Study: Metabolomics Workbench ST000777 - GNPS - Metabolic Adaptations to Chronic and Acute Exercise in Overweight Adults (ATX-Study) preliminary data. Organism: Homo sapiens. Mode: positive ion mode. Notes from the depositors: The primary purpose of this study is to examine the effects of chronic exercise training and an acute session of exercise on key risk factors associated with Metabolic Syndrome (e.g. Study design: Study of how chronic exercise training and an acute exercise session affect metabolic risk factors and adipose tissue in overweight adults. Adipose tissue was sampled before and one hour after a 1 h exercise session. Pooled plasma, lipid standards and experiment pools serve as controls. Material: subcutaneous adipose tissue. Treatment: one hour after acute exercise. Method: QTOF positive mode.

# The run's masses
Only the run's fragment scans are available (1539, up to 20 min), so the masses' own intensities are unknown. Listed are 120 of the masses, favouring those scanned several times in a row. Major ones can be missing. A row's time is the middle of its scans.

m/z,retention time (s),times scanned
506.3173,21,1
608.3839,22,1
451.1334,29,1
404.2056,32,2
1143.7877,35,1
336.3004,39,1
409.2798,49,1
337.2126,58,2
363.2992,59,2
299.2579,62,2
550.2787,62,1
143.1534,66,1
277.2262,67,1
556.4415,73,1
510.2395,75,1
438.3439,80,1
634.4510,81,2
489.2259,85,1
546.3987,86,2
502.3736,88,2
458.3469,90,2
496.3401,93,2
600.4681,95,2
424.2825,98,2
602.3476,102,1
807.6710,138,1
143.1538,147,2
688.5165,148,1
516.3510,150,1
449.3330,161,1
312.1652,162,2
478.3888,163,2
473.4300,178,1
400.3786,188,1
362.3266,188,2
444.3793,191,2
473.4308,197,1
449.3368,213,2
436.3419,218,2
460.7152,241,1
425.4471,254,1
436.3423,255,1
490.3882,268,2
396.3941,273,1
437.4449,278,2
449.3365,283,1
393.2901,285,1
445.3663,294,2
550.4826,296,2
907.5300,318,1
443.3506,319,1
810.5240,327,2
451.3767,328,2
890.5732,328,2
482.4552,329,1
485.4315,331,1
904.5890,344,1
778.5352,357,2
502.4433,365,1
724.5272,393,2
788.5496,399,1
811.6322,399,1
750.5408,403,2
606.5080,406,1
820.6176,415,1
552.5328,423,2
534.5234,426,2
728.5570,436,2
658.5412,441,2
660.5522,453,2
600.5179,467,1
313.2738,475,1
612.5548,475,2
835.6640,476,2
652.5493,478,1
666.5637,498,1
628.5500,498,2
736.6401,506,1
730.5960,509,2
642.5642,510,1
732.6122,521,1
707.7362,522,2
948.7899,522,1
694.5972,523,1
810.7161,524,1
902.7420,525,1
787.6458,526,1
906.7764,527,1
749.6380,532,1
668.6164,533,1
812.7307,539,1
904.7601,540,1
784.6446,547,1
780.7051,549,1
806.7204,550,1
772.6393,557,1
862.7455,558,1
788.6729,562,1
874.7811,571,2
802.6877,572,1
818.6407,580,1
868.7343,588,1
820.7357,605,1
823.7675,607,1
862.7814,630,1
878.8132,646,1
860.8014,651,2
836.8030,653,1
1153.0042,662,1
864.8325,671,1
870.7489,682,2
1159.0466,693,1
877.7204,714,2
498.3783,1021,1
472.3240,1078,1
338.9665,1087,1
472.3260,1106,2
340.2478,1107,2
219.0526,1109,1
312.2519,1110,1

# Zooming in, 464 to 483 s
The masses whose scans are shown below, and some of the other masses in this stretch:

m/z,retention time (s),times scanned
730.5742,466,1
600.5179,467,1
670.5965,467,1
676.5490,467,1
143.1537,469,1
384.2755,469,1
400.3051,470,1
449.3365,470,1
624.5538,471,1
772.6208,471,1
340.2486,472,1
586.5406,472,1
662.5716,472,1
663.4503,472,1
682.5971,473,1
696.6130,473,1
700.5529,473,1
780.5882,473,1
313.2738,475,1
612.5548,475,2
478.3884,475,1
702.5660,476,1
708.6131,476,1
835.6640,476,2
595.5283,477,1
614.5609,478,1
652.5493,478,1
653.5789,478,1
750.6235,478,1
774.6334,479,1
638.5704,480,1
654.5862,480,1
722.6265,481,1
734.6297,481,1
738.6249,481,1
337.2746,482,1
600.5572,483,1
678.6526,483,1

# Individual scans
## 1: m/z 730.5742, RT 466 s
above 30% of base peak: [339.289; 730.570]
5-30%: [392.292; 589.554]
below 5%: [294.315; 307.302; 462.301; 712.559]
A weak lead: PE O-36:2, C41H80NO7P, [M+H]+.
Fragment ions: 730.570: C41H81NO7P+ (precursor); 589.554: C39H73O3+ (C2H8NO4P lost); 392.292: C20H43NO4P+; 339.289: C21H39O3+; 294.315: C20H40N+

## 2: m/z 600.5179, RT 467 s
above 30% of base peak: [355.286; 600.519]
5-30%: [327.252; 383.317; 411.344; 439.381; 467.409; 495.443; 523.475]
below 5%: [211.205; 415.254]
Lipid: TG 32:0 (C35H66O6, [M+NH4]+). Only the total of carbons and double bonds is known.
Fragment ions: 600.519: C35H70NO6+ (precursor); 495.443: C31H59O4+ (C4H11NO2 lost); 467.409: C29H55O4+ (C6H15NO2 lost); 383.317: C23H43O4+; 327.252: C19H35O4+; 211.205: C14H27O+

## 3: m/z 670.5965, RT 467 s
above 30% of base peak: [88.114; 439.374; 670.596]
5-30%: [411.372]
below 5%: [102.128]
Tentative composition C40H80NO6+.

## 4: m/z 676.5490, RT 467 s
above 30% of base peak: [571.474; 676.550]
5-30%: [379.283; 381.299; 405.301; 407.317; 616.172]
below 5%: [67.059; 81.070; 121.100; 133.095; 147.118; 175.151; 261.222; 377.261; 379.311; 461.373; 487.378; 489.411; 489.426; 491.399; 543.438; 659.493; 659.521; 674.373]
Lipid: TG 38:4 (C41H70O6, [M+NH4]+).
Fragment ions: 676.550: C41H74NO6+ (precursor); 571.474: C37H63O4+ (C4H11NO2 lost); 487.378: C31H51O4+ (C10H23NO2 lost); 407.317: C25H43O4+; 405.301: C25H41O4+; 381.299: C23H41O4+; 379.283: C23H39O4+; 261.222: C18H29O+

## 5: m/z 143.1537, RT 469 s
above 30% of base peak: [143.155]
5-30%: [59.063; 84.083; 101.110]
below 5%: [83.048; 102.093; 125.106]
Tentative composition C8H19N2+. This spectrum alone may not be enough to confirm it.

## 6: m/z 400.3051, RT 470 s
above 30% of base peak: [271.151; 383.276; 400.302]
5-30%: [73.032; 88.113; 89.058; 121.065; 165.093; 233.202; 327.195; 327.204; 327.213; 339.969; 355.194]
Tentative composition C22H42NO5+. This scan alone may not settle the call.

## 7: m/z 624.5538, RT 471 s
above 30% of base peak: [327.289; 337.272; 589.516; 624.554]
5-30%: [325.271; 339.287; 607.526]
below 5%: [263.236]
DG 17:0_18:2, C38H70O5, [M+NH4]+; diacylglycerol by its class-specific fragments.
Fragment ions: 624.554: C38H74NO5+ (precursor); 327.289: C20H39O3+

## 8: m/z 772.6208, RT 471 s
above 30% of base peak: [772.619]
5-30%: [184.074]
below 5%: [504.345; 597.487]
Probably PC O-36:2, C44H86NO7P, as [M+H]+.
Fragment ions: 772.619: C44H87NO7P+ (precursor); 504.345: C26H51NO6P+; 184.074: C5H15NO4P+

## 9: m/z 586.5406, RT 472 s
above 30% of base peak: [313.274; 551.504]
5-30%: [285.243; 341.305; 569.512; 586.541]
Level 3: DG 16:0_16:0 | C35H68O5 | [M+NH4]+. Branching and the place of the chain on the backbone are not determined.
Fragment ions: 586.541: C35H72NO5+ (precursor); 569.512: C35H69O5+ (NH3 lost); 551.504: C35H67O4+ (H2O + NH3 lost); 341.305: C21H41O3+; 313.274: C19H37O3+; 285.243: C17H33O3+

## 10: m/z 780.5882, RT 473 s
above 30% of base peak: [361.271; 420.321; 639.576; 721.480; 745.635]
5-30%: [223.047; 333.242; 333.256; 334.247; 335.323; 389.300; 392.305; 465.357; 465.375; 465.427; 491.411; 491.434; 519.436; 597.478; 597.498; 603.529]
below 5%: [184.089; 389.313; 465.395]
Ion formula C45H83NO7P+; adduct and structure open.

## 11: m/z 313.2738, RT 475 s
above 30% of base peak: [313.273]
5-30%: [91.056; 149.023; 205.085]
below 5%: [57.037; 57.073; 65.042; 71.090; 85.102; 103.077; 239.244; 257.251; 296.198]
Tentative composition C19H37O3+. May be an in-source fragment.

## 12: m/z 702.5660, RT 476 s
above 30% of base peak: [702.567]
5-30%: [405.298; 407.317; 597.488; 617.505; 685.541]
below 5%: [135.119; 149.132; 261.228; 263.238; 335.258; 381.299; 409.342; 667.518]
Ion formula C43H76NO6+; adduct and structure open. Class: Glycerolipids.
Fragment ions: 702.567: C43H76NO6+ (precursor); 685.541: C43H73O6+ (NH3 lost); 617.505: C38H67NO5+•; 597.488: C39H65O4+ (C4H11NO2 lost); 407.317: C25H43O4+; 405.298: C25H41O4+; 263.238: C18H31O+

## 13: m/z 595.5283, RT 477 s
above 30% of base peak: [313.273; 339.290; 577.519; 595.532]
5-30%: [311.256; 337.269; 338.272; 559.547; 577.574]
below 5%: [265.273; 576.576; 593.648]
Ion formula C37H71O5+; adduct and structure open. This ion alone may not settle the call.
Fragment ions: 595.532: C37H71O5+ (precursor); 577.519: C37H69O4+ (H2O lost); 339.290: C21H39O3+; 313.273: C19H37O3+

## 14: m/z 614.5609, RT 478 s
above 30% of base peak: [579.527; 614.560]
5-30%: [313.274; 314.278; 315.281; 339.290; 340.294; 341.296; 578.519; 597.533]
Ion formula C37H74NO5+; adduct and structure open. The selected precursor is its M+2 isotope peak.

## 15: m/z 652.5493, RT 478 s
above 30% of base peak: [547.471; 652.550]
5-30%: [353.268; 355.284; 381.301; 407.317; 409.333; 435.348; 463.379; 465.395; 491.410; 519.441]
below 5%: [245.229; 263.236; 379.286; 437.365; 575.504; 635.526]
Level 3: TG 36:2 | C39H70O6 | [M+NH4]+.
Fragment ions: 652.550: C39H74NO6+ (precursor); 635.526: C39H71O6+ (NH3 lost); 575.504: C37H67O4+ (C2H7NO2 lost); 547.471: C35H63O4+ (C4H11NO2 lost); 519.441: C33H59O4+ (C6H15NO2 lost); 491.410: C31H55O4+ (C8H19NO2 lost); 465.395: C29H53O4+ (C10H21NO2 lost); 463.379: C29H51O4+ (C10H23NO2 lost); 437.365: C27H49O4+; 435.348: C27H47O4+; 409.333: C25H45O4+; 407.317: C25H43O4+; 381.301: C23H41O4+; 379.286: C23H39O4+; 355.284: C21H39O4+; 353.268: C21H37O4+; 263.236: C18H31O+

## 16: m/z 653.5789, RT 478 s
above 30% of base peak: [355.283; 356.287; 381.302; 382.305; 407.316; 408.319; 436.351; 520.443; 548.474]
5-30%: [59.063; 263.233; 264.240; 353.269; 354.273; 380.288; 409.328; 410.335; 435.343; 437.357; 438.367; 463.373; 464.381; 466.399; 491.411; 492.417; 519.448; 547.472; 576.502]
Ion formula C39H77N2O5+; adduct and structure open. This ion alone may not settle the call.

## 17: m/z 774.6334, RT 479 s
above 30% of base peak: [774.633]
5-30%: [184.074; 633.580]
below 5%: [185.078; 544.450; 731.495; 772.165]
Level 3: PC O-36:1 | C44H88NO7P | [M+H]+.
Fragment ions: 774.633: C44H89NO7P+ (precursor); 633.580: C41H77O4+; 544.450: C31H63NO4P+

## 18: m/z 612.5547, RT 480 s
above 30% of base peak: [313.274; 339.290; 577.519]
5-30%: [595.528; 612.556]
Lipid: DG 16:0_18:1 (C37H70O5, [M+NH4]+). Chain lengths come from the fragments; sn-positions and double-bond positions are open.
Fragment ions: 612.556: C37H74NO5+ (precursor); 595.528: C37H71O5+ (NH3 lost); 577.519: C37H69O4+ (H2O + NH3 lost); 339.290: C21H39O3+; 313.274: C19H37O3+

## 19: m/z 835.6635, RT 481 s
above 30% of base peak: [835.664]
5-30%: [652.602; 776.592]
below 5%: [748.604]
Lipid SM 42:2;O2 (C47H93N2O6P, [M+Na]+); chains and positions are not fixed.
Fragment ions: 835.664: C47H93N2NaO6P+ (precursor); 776.592: C44H84NNaO6P+ (C3H9N lost)

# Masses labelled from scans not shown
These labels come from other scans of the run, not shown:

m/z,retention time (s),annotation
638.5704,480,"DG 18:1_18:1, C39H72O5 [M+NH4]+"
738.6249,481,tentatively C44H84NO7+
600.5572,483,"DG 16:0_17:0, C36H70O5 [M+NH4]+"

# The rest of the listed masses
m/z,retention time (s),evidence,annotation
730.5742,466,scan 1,"tentatively PE O-36:2, C41H80NO7P [M+H]+"
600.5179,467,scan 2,"TG 32:0, C35H66O6 [M+NH4]+"
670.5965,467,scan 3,tentatively C40H80NO6+
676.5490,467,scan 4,"TG 38:4, C41H70O6 [M+NH4]+"
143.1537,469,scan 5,tentatively C8H19N2+
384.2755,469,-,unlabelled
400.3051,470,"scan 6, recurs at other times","tentatively C22H42NO5+ (perhaps background, or a peak's tail)"
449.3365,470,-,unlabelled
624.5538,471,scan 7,"DG 17:0_18:2, C38H70O5 [M+NH4]+"
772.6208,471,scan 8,"likely PC O-36:2, C44H86NO7P [M+H]+"
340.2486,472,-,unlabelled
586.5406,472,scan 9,"DG 16:0_16:0, C35H68O5 [M+NH4]+"
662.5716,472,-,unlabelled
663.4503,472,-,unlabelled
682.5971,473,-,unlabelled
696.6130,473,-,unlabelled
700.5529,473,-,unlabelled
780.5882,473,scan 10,probably C45H83NO7P+
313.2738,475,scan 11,tentatively C19H37O3+
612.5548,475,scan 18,"DG 16:0_18:1, C37H70O5 [M+NH4]+"
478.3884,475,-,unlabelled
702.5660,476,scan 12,C43H76NO6+
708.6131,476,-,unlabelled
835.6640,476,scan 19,"SM 42:2;O2, C47H93N2O6P [M+Na]+"
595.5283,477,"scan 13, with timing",probably [M+H]+ of the molecule that gives 612.5548 (DG 16:0_18:1)
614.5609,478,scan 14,perhaps an isotope peak of C37H74NO5+
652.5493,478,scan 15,"TG 36:2, C39H70O6 [M+NH4]+"
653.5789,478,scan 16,probably C39H77N2O5+
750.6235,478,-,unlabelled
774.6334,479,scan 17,"PC O-36:1, C44H88NO7P [M+H]+"
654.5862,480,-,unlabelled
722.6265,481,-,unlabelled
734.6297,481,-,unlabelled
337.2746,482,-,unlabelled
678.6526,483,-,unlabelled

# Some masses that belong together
- At 475 s, 2 masses probably come from one molecule, DG 16:0_18:1 (C37H70O5): 612.5548 [M+NH4]+ and 595.5283 [M+H]+.